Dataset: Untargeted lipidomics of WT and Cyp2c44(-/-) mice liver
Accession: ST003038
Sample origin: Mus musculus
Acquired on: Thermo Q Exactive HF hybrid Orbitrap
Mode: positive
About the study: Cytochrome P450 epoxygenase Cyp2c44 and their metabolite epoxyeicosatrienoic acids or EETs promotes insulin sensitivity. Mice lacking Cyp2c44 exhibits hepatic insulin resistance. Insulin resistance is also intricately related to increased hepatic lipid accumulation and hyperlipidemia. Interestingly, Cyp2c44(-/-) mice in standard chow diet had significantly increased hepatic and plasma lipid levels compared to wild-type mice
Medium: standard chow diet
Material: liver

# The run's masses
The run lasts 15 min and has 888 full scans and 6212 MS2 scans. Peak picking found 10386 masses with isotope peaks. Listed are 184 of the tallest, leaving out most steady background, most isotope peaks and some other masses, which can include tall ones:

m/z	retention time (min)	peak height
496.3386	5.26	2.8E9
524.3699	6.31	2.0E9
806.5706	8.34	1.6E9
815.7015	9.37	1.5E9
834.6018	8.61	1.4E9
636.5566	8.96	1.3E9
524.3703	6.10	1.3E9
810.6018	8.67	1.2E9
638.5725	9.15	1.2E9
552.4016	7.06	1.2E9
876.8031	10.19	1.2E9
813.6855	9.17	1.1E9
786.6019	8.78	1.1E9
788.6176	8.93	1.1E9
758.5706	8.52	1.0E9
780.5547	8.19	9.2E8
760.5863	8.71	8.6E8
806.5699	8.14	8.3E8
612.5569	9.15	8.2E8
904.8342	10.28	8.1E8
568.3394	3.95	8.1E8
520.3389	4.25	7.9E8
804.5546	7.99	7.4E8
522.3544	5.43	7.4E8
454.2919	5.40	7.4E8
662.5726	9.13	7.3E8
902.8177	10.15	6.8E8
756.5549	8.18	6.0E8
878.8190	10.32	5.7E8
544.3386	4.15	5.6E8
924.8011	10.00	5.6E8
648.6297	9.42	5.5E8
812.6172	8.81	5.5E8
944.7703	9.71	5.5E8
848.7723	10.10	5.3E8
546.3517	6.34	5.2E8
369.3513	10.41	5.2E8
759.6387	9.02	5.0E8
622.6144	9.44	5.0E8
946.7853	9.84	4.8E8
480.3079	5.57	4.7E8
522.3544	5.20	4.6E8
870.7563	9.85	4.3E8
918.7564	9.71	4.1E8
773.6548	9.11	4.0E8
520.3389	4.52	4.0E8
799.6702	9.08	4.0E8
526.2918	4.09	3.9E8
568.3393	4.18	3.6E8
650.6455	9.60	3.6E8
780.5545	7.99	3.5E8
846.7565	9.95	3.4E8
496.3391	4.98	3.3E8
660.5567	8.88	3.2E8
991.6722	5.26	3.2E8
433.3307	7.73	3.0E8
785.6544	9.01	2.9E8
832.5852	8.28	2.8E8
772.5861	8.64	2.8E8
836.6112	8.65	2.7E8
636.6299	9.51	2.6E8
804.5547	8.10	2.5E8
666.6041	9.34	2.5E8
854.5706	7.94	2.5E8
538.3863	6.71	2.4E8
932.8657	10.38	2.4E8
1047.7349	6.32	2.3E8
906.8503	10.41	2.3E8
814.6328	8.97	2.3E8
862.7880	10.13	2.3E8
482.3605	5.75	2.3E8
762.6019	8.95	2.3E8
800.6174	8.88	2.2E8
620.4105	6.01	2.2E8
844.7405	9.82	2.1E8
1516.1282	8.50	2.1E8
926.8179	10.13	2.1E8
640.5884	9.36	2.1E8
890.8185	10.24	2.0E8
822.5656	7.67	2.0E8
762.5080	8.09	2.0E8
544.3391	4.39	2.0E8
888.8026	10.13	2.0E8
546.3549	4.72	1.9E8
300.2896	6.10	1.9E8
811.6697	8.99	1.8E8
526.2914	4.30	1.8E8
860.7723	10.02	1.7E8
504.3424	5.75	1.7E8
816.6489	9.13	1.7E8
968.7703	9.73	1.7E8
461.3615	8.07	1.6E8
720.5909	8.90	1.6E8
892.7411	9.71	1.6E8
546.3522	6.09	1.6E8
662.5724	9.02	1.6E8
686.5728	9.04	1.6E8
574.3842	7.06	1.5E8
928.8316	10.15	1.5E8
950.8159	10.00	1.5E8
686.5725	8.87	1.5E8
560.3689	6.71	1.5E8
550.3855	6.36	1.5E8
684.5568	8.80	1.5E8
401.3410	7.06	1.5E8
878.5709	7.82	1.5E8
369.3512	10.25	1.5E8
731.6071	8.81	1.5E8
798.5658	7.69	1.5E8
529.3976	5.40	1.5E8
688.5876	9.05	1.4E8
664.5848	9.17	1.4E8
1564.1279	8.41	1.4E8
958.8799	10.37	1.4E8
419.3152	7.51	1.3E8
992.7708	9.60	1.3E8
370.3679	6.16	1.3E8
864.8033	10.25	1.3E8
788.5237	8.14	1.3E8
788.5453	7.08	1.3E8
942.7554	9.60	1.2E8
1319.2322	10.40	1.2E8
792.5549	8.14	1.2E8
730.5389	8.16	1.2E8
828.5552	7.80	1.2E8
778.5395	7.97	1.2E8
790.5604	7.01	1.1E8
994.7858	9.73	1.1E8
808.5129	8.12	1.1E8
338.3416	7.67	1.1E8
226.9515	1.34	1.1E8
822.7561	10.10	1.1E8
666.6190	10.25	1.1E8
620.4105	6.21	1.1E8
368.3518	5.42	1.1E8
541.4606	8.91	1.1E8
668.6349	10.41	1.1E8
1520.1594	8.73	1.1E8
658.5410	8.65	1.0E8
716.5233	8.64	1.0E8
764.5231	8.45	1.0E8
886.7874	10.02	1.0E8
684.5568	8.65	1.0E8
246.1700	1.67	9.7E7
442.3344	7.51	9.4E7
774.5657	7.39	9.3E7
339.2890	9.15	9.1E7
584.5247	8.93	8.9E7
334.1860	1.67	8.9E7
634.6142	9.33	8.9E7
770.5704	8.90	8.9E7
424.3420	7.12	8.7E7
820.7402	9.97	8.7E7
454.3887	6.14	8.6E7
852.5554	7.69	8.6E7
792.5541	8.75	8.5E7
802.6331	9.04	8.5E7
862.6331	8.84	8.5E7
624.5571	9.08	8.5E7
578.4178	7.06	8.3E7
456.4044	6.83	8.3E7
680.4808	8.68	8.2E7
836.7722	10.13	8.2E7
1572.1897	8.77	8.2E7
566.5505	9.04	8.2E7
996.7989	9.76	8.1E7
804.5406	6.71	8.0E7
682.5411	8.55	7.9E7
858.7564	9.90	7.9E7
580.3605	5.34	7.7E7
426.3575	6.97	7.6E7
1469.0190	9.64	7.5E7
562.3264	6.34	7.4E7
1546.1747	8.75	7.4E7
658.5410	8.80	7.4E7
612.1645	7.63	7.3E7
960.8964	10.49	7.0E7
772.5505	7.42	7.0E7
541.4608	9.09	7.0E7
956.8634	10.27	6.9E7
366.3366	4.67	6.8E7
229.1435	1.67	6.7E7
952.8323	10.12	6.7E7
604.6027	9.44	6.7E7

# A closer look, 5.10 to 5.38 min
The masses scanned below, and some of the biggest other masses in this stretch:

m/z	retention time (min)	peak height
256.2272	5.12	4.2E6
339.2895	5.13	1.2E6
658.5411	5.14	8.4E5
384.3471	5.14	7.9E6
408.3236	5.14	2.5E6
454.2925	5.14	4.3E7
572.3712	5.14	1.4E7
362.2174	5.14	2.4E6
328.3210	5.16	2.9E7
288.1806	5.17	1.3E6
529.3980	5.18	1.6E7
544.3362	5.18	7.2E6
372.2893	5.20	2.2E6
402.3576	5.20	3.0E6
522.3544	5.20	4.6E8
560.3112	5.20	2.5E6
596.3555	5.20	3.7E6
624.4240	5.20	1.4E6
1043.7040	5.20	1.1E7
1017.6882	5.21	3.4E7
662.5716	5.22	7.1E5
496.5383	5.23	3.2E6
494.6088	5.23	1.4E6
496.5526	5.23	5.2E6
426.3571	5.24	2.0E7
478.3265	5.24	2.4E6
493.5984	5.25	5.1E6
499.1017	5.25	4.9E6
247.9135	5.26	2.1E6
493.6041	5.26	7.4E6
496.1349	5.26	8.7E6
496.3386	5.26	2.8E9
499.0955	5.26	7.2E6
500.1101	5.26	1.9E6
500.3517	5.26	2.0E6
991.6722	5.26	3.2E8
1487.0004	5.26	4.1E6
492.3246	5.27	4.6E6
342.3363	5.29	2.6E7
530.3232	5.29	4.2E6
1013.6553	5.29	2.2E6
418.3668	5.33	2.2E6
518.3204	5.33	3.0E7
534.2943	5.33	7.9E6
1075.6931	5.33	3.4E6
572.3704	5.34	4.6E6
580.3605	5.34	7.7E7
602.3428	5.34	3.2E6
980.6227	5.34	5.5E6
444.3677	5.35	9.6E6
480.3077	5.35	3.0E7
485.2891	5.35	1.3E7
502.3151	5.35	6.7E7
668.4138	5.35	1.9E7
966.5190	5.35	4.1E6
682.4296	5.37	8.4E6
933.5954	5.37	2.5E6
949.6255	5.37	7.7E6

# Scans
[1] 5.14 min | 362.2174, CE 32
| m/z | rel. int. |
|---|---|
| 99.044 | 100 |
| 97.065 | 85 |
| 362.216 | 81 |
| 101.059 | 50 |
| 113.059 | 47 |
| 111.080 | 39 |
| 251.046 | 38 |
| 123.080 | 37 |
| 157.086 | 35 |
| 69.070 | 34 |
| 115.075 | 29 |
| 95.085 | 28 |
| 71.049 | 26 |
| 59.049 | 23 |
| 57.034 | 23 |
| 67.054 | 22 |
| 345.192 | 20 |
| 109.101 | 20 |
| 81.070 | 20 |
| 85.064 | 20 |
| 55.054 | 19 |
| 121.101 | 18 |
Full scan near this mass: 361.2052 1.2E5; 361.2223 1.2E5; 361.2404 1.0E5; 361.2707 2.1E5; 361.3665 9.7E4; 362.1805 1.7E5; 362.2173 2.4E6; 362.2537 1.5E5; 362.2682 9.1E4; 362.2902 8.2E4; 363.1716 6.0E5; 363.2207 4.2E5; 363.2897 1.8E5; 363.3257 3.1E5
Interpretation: Tentative composition C17H32NO7+.
Assigned peaks: 55.054: C4H7+ | 57.034: C3H5O+ | 59.049: C3H7O+ | 67.054: C5H7+ | 69.070: C5H9+ | 71.049: C4H7O+ | 81.070: C6H9+ | 85.064: C5H9O+ | 95.085: C7H11+ | 97.065: C6H9O+ | 99.044: C5H7O2+ | 101.059: C5H9O2+ | 109.101: C8H13+ | 111.080: C7H11O+ | 113.059: C6H9O2+ | 115.075: C6H11O2+ | 157.086: C8H13O3+ | 345.192: C17H29O7+ | 362.216: C17H32NO7+ precursor

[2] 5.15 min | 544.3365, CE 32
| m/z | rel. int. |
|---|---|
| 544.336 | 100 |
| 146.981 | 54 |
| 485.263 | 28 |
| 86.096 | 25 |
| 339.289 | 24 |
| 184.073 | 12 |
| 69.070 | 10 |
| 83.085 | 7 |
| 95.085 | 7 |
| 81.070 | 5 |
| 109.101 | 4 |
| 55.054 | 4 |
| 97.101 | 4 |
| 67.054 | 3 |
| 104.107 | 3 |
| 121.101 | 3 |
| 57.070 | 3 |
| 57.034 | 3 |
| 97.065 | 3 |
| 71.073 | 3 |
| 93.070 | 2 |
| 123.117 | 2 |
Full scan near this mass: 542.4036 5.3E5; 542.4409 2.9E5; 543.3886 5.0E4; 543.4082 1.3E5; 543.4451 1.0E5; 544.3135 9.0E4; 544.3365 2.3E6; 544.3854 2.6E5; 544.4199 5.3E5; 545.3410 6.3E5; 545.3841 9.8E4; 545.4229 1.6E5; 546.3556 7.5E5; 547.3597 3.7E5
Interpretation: Likely the lipid LPC 18:1 (C26H52NO7P, [M+Na]+).
Assigned peaks: 55.054: C4H7+ | 57.034: C3H5O+ | 57.070: C4H9+ | 67.054: C5H7+ | 69.070: C5H9+ | 81.070: C6H9+ | 83.085: C6H11+ | 86.096: C5H12N+ | 93.070: C7H9+ | 95.085: C7H11+ | 97.065: C6H9O+ | 97.101: C7H13+ | 104.107: C5H14NO+ | 109.101: C8H13+ | 146.981: C2H5NaO4P+ | 339.289: C21H39O3+ | 485.263: C23H43NaO7P+ | 544.336: C26H52NNaO7P+ precursor

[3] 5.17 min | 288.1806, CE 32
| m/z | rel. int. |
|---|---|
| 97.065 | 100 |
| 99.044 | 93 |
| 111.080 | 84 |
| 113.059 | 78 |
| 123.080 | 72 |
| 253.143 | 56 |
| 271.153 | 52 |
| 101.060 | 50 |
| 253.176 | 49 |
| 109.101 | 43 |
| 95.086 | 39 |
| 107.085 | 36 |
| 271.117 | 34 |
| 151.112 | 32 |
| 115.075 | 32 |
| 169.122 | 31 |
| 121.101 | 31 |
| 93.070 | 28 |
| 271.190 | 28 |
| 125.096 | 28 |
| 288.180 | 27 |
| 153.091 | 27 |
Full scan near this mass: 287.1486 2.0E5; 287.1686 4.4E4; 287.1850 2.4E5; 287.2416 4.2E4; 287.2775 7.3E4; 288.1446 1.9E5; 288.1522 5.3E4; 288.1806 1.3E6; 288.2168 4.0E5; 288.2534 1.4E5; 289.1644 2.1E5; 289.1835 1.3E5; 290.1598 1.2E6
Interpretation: Tentative composition C14H26NO5+.
Assigned peaks: 93.070: C7H9+ | 95.086: C7H11+ | 97.065: C6H9O+ | 99.044: C5H7O2+ | 101.060: C5H9O2+ | 107.085: C8H11+ | 109.101: C8H13+ | 111.080: C7H11O+ | 113.059: C6H9O2+ | 115.075: C6H11O2+ | 125.096: C8H13O+ | 151.112: C10H15O+ | 153.091: C9H13O2+ | 169.122: C10H17O2+ | 253.143: C14H21O4+ | 271.153: C14H23O5+ | 288.180: C14H26NO5+ precursor

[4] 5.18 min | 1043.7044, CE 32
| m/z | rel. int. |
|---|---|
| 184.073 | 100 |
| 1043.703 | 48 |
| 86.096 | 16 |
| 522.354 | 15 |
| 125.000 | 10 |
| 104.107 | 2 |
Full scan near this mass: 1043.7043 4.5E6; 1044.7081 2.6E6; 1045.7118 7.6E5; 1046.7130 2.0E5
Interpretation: Likely the lipid LPC 18:1 (C26H52NO7P, [2M+H]+). This ion alone may not settle the call.
Assigned peaks: 86.096: C5H12N+ | 125.000: C2H6O4P+ | 184.073: C5H15NO4P+ | 1043.703: C52H105N2O14P2+ precursor

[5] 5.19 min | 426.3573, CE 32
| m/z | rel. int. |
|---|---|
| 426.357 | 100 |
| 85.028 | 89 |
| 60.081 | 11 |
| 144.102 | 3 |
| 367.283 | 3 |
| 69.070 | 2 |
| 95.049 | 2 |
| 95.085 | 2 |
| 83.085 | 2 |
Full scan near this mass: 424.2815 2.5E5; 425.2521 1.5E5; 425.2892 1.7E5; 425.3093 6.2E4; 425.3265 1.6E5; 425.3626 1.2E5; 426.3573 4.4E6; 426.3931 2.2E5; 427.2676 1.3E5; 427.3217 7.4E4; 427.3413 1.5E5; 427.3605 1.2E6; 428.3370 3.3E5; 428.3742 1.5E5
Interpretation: Composition C25H48NO4+; not identified further. Class: Fatty Acyls.
Assigned peaks: 60.081: C3H10N+ | 85.028: C4H5O2+ | 426.357: C25H48NO4+ precursor

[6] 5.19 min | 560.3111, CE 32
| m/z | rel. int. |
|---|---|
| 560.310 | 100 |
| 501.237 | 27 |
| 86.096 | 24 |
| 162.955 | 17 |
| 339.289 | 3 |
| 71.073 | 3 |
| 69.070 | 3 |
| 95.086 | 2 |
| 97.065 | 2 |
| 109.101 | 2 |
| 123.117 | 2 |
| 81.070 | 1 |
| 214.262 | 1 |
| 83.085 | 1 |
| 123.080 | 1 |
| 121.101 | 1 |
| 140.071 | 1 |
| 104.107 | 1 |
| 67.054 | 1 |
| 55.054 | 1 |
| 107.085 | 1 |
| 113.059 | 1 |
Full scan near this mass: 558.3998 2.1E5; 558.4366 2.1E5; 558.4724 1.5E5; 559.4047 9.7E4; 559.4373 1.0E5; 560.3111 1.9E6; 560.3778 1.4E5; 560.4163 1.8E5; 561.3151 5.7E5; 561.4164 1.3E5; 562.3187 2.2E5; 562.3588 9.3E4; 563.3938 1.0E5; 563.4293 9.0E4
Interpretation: Appears at about the same time as scan 2, and the two masses fit one molecule, C26H52NO7P, as [M+Na]+ there and [M+K]+ here. Likely the lipid LPC 18:1 (C26H52NO7P, [M+K]+). This ion alone may not settle the call.
Assigned peaks: 69.070: C5H9+ | 81.070: C6H9+ | 83.085: C6H11+ | 86.096: C5H12N+ | 95.086: C7H11+ | 97.065: C6H9O+ | 109.101: C8H13+ | 140.071: C7H10NO2+ | 162.955: C2H5KO4P+ | 339.289: C21H39O3+ | 501.237: C23H43KO7P+ | 560.310: C26H52KNO7P+ precursor

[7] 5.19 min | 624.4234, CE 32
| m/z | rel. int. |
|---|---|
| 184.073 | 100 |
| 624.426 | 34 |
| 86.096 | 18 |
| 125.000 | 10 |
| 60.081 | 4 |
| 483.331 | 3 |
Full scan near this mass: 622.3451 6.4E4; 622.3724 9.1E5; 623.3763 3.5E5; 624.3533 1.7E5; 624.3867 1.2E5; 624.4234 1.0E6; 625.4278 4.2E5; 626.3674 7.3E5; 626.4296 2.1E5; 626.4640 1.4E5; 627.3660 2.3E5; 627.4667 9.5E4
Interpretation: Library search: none. Formula candidates: C31H63NO9P+ 0.59; C36H59NNaO6+ 0.09. If right, neutral C31H62NO9P, [M+H]+. If C31H63NO9P+: fragments: 184.073 C5H15NO4P+, 125.000 C2H6O4P+, 86.096 C5H12N+.

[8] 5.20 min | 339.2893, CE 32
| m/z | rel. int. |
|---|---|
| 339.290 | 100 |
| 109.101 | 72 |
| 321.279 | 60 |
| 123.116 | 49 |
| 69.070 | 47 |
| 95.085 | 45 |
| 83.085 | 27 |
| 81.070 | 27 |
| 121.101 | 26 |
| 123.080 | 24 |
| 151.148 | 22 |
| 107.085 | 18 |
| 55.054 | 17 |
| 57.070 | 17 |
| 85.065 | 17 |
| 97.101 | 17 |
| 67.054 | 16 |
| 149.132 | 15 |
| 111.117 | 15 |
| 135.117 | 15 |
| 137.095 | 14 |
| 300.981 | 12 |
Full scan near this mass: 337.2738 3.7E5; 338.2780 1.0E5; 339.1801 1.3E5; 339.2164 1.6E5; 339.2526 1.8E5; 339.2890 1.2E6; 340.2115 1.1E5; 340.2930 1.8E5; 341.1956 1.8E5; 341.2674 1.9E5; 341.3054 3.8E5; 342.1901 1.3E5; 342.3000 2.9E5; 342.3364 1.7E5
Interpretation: Composition C21H39O3+; not identified further.
Assigned peaks: 55.054: C4H7+ | 57.070: C4H9+ | 67.054: C5H7+ | 69.070: C5H9+ | 81.070: C6H9+ | 83.085: C6H11+ | 85.065: C5H9O+ | 95.085: C7H11+ | 97.101: C7H13+ | 107.085: C8H11+ | 109.101: C8H13+ | 111.117: C8H15+ | 135.117: C10H15+ | 137.095: C9H13O+ | 149.132: C11H17+ | 151.148: C11H19+ | 321.279: C21H37O2+ | 339.290: C21H39O3+ precursor

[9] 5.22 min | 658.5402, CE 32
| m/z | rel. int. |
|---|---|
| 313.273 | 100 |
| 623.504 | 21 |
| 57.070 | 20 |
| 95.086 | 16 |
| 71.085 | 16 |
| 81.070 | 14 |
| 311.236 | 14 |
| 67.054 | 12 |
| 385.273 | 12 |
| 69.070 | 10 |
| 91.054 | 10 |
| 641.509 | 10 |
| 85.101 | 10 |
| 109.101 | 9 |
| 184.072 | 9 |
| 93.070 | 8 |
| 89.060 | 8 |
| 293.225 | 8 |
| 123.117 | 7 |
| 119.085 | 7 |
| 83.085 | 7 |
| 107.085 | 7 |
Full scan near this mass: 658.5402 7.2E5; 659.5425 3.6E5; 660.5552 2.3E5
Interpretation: Level 3: DG 16:0_22:6 | C41H68O5 | [M+NH4]+. Chain lengths come from the fragments; sn-positions and double-bond positions are open.
Assigned peaks: 57.070: C4H9+ | 67.054: C5H7+ | 69.070: C5H9+ | 71.085: C5H11+ | 81.070: C6H9+ | 83.085: C6H11+ | 85.101: C6H13+ | 91.054: C7H7+ | 93.070: C7H9+ | 95.086: C7H11+ | 107.085: C8H11+ | 109.101: C8H13+ | 119.085: C9H11+ | 293.225: C22H29+ | 311.236: C22H31O+ | 313.273: C19H37O3+ | 385.273: C25H37O3+ | 623.504: C41H67O4+ | 641.509: C41H69O5+

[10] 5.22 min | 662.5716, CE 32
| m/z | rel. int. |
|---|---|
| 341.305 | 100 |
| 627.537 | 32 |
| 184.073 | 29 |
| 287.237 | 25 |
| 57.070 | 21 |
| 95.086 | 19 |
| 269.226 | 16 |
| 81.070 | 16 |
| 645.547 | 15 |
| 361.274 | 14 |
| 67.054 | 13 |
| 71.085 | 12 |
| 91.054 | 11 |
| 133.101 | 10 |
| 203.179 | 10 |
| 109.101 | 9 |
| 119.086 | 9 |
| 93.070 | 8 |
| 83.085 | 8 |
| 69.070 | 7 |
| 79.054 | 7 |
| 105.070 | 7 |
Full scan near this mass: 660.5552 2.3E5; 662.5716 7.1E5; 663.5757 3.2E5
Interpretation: diacylglycerol; DG 18:0_20:4; C41H72O5; [M+NH4]+.
Assigned peaks: 57.070: C4H9+ | 67.054: C5H7+ | 69.070: C5H9+ | 71.085: C5H11+ | 79.054: C6H7+ | 81.070: C6H9+ | 83.085: C6H11+ | 91.054: C7H7+ | 93.070: C7H9+ | 95.086: C7H11+ | 105.070: C8H9+ | 109.101: C8H13+ | 119.086: C9H11+ | 133.101: C10H13+ | 203.179: C15H23+ | 269.226: C20H29+ | 287.237: C20H31O+ | 341.305: C21H41O3+ | 361.274: C23H37O3+ | 627.537: C41H71O4+ | 645.547: C41H73O5+

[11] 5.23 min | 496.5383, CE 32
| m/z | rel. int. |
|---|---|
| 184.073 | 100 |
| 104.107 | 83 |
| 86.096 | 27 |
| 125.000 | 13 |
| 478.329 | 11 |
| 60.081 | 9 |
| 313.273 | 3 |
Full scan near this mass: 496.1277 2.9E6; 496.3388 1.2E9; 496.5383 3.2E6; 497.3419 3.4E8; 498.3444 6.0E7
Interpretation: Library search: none. No confident formula. By mass alone: 104.107 C5H14NO+, 86.096 C5H12N+, 60.081 C3H10N+. Commonly read as 104.107 (choline), though other structures fit. The spectrum may be mixed.

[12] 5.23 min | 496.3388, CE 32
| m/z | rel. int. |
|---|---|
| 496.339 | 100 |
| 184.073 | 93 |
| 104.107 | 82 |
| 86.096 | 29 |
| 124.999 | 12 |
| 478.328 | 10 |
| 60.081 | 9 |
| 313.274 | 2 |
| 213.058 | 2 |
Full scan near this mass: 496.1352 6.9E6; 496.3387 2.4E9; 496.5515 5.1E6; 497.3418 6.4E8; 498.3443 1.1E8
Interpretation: Level 3: LPC 16:0 | C24H50NO7P | [M+H]+.
Assigned peaks: 60.081: C3H10N+ | 86.096: C5H12N+ | 104.107: C5H14NO+ | 124.999: C2H6O4P+ | 184.073: C5H15NO4P+ | 478.328: C24H49NO6P+ | 496.339: C24H51NO7P+ precursor

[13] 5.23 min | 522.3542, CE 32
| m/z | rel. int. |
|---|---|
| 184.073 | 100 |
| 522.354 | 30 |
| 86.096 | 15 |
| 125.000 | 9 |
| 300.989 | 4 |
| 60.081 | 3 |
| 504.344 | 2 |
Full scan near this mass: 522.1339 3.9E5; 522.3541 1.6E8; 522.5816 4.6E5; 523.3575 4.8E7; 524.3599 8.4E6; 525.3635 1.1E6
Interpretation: Elutes with scan 2, and together they fit one molecule, C26H52NO7P, as [M+Na]+ there and [M+H]+ here. The ion is then C26H53NO7P+.
Assigned peaks: 86.096: C5H12N+ | 125.000: C2H6O4P+ | 184.073: C5H15NO4P+ | 522.354: C26H53NO7P+ precursor

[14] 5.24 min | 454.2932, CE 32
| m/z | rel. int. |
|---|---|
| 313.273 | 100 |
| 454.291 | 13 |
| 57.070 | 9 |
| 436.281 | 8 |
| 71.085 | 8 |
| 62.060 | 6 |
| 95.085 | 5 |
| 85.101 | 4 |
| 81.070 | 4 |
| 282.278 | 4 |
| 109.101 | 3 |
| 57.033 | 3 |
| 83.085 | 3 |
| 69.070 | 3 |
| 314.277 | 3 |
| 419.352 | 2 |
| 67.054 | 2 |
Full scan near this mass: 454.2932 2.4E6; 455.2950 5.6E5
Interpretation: Fragments are those of a lysophosphatidylethanolamine. Mass fits LPE 16:0, C21H44NO7P, as [M+H]+.
Assigned peaks: 57.070: C4H9+ | 62.060: C2H8NO+ | 71.085: C5H11+ | 85.101: C6H13+ | 95.085: C7H11+ | 313.273: C19H37O3+ | 436.281: C21H43NO6P+ | 454.291: C21H45NO7P+ precursor

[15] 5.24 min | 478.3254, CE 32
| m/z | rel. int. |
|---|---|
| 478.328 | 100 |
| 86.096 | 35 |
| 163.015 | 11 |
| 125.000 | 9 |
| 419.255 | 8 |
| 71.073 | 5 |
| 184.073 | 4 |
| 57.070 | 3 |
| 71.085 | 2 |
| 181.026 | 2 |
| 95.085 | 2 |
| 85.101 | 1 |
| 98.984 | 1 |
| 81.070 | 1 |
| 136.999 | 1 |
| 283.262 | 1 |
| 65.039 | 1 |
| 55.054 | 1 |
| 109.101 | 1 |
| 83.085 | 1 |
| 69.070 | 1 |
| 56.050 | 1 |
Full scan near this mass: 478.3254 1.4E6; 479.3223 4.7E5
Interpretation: Elutes with scan 12, and together they fit one molecule, C24H50NO7P, as [M+H]+ there and [M+H-H2O]+ here. So this ion is probably C24H49NO6P+.
Assigned peaks: 57.070: C4H9+ | 71.085: C5H11+ | 85.101: C6H13+ | 86.096: C5H12N+ | 95.085: C7H11+ | 125.000: C2H6O4P+ | 163.015: C5H8O4P+ | 181.026: C5H10O5P+ | 184.073: C5H15NO4P+ | 419.255: C21H40O6P+ | 478.328: C24H49NO6P+ precursor

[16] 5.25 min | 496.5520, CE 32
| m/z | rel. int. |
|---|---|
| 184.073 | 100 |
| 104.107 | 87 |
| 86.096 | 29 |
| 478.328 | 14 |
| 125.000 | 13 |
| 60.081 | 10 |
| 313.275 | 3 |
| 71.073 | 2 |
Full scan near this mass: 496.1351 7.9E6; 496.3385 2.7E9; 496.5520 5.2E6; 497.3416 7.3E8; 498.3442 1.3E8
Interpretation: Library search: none. No confident formula. By mass alone: 104.107 C5H14NO+, 86.096 C5H12N+, 60.081 C3H10N+. Commonly read as 104.107 (choline), though other structures fit. The spectrum may be mixed.

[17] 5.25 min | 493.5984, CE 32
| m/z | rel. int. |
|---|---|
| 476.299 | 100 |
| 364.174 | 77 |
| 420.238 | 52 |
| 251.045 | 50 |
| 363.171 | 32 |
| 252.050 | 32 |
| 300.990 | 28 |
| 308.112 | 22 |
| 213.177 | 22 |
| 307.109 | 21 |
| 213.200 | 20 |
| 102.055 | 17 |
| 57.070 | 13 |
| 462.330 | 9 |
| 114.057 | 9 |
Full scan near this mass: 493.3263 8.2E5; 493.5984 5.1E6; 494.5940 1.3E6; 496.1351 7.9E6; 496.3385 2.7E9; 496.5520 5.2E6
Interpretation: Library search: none. No confident formula. By mass alone: 102.055 C4H8NO2+, 57.070 C4H9+.

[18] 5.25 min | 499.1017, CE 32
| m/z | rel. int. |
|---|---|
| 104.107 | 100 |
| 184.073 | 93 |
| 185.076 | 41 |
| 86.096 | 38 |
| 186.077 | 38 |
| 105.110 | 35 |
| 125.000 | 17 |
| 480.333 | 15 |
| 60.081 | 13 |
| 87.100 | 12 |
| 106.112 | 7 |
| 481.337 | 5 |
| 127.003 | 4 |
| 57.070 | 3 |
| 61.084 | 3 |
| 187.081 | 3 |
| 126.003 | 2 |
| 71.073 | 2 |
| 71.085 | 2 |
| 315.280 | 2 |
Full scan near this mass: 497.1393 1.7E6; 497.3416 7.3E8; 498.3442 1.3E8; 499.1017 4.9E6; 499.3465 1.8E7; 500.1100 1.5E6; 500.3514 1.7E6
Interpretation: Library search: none. No confident formula. By mass alone: 104.107 C5H14NO+, 86.096 C5H12N+, 60.081 C3H10N+. Commonly read as 104.107 (choline), though other structures fit. The spectrum may be mixed.

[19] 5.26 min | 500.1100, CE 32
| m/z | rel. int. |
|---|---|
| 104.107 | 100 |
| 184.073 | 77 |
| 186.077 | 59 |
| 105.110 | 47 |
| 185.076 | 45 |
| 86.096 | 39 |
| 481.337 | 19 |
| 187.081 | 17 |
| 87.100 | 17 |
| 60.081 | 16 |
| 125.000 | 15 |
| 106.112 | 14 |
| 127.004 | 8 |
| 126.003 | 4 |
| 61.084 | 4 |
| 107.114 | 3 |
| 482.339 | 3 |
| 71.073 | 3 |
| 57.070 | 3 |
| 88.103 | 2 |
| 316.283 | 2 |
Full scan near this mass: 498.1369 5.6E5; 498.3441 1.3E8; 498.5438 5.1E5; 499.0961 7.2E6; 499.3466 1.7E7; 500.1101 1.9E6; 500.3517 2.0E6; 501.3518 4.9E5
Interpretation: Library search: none. No confident formula. By mass alone: 104.107 C5H14NO+, 86.096 C5H12N+, 60.081 C3H10N+. Commonly read as 104.107 (choline), though other structures fit. The spectrum may be mixed.

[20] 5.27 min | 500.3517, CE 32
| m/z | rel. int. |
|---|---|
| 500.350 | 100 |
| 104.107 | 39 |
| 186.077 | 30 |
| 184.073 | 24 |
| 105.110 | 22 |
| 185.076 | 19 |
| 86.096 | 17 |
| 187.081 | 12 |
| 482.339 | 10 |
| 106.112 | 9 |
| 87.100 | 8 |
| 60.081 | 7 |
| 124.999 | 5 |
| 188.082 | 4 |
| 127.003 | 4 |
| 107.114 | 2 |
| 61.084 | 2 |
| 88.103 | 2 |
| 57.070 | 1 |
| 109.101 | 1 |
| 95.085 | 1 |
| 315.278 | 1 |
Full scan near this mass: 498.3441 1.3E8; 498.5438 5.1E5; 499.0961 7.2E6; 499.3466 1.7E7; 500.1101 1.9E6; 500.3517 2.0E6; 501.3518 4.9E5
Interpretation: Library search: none. No confident formula. Mass differences fit H2O to 482.339. By mass alone: 127.003 C5H3O4+, 104.107 C5H14NO+, 86.096 C5H12N+, 60.081 C3H10N+. Commonly read as 104.107 (choline), though other structures fit.

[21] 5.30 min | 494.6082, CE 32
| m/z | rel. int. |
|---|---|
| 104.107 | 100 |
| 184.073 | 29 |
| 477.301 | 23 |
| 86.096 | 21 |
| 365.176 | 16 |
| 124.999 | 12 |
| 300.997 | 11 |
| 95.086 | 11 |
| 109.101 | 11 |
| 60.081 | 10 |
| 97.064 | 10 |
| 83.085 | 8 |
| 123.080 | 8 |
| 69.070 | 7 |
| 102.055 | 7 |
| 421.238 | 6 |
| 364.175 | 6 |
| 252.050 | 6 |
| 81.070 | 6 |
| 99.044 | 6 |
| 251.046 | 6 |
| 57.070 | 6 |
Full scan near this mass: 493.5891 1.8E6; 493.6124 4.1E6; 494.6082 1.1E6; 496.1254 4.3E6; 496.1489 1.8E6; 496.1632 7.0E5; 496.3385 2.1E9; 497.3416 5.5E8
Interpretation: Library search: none. No confident formula. By mass alone: 109.101 C8H13+, 104.107 C5H14NO+, 102.055 C4H8NO2+, 95.086 C7H11+, 86.096 C5H12N+, 83.085 C6H11+, 81.070 C6H9+, 69.070 C5H9+, 60.081 C3H10N+, 57.070 C4H9+. Commonly read as 104.107 (choline), though other structures fit.

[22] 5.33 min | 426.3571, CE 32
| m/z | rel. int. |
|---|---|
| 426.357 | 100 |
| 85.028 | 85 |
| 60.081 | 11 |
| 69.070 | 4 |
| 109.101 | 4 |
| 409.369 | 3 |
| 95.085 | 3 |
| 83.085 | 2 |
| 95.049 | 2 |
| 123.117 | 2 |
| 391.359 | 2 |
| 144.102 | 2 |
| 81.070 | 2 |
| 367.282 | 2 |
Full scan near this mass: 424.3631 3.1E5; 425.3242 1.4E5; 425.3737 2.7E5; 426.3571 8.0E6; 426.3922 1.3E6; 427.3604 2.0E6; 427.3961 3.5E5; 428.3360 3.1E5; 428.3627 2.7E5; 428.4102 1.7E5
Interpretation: Composition C25H48NO4+; not identified further. Class: Fatty Acyls.
Assigned peaks: 60.081: C3H10N+ | 69.070: C5H9+ | 85.028: C4H5O2+ | 109.101: C8H13+ | 426.357: C25H48NO4+ precursor

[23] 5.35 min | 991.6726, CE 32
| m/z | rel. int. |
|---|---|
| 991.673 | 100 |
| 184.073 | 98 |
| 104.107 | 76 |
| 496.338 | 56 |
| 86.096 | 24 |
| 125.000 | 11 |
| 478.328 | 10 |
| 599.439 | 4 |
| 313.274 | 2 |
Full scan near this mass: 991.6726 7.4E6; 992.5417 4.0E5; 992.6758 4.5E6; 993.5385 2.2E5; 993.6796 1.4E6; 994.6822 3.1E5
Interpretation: Elutes with scan 12, and together they fit one molecule, C24H50NO7P, as [M+H]+ there and [2M+H]+ here. The ion is then C48H101N2O14P2+.
Assigned peaks: 86.096: C5H12N+ | 104.107: C5H14NO+ | 125.000: C2H6O4P+ | 184.073: C5H15NO4P+ | 991.673: C48H101N2O14P2+ precursor

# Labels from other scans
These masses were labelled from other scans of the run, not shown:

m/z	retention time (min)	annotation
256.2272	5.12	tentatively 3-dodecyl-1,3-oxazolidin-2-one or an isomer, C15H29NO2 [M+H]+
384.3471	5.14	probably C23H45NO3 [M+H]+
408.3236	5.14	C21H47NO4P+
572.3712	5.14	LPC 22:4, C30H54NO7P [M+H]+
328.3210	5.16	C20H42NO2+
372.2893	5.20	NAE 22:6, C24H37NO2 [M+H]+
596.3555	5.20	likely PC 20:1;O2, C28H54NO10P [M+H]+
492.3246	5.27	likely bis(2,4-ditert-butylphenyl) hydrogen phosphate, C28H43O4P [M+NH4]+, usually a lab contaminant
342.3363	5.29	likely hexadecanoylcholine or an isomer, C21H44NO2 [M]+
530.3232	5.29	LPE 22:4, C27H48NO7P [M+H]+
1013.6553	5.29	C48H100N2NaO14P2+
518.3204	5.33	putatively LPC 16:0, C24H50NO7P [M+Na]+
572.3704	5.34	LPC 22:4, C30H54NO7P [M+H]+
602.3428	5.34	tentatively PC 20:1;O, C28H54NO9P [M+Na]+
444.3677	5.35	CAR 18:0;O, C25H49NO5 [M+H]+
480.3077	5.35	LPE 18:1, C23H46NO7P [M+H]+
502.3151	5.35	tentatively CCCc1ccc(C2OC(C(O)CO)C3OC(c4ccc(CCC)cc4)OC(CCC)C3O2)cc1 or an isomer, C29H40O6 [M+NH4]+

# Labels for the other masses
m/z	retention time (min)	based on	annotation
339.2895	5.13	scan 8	C21H39O3+
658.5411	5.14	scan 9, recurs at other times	DG 16:0_22:6, C41H68O5 [M+NH4]+ (perhaps background, or a peak's tail)
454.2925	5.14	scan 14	LPE 16:0, C21H44NO7P [M+H]+
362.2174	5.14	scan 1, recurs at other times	tentatively C17H32NO7+ (perhaps background, or a peak's tail)
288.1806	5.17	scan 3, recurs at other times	tentatively C14H26NO5+ (perhaps background, or a peak's tail)
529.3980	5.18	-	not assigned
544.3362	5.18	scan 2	likely LPC 18:1, C26H52NO7P [M+Na]+
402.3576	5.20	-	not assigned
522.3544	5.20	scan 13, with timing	probably [M+H]+ of the molecule that gives 544.3362 (likely LPC 18:1)
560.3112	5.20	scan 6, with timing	probably [M+K]+ of the molecule that gives 544.3362 (likely LPC 18:1)
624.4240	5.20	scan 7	not assigned
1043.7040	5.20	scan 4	likely LPC 18:1, C26H52NO7P [2M+H]+
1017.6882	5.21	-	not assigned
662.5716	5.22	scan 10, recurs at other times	DG 18:0_20:4, C41H72O5 [M+NH4]+ (perhaps background, or a peak's tail)
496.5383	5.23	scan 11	not assigned
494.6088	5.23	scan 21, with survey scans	probably an isotope peak of 493.6041
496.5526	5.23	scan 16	not assigned
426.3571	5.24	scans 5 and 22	C25H48NO4+
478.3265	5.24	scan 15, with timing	probably [M+H-H2O]+ of the molecule that gives 496.3386 (LPC 16:0)
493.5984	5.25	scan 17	not assigned
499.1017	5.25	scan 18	not assigned
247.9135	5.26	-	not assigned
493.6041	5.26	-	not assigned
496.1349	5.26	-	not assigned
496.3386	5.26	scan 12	LPC 16:0, C24H50NO7P [M+H]+
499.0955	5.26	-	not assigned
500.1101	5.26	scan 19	not assigned
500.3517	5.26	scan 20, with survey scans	probably an isotope peak of 496.3386
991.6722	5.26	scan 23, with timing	probably [2M+H]+ of the molecule that gives 496.3386 (LPC 16:0)
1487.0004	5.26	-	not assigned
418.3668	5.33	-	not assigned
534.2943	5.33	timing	probably [M+K]+ of the molecule that gives 518.3204 (putatively LPC 16:0)
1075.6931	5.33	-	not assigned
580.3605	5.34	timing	probably [M+H]+ of the molecule that gives 602.3428 (tentatively PC 20:1;O)
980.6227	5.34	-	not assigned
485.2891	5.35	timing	probably [M+H]+ of the molecule that gives 502.3151 (C29H40O6)
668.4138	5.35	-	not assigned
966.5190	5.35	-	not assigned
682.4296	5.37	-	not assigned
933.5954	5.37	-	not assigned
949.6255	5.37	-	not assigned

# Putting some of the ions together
- At 5.18 min, 3 masses probably come from one molecule, likely LPC 18:1 (C26H52NO7P): 544.3362 [M+Na]+, 522.3544 [M+H]+ and 560.3112 [M+K]+.
- At 5.26 min, 3 masses probably come from one molecule, LPC 16:0 (C24H50NO7P): 496.3386 [M+H]+, 478.3265 [M+H-H2O]+ and 991.6722 [2M+H]+.
- At 5.33 min, 2 masses probably come from one molecule, putatively LPC 16:0 (C24H50NO7P): 518.3204 [M+Na]+ and 534.2943 [M+K]+.
- At 5.34 min, 2 masses probably come from one molecule, tentatively PC 20:1;O (C28H54NO9P): 602.3428 [M+Na]+ and 580.3605 [M+H]+.
- At 5.35 min, 2 masses probably come from one molecule, tentatively CCCc1ccc(C2OC(C(O)CO)C3OC(c4ccc(CCC)cc4)OC(CCC)C3O2)cc1 or an isomer (C29H40O6): 502.3151 [M+NH4]+ and 485.2891 [M+H]+.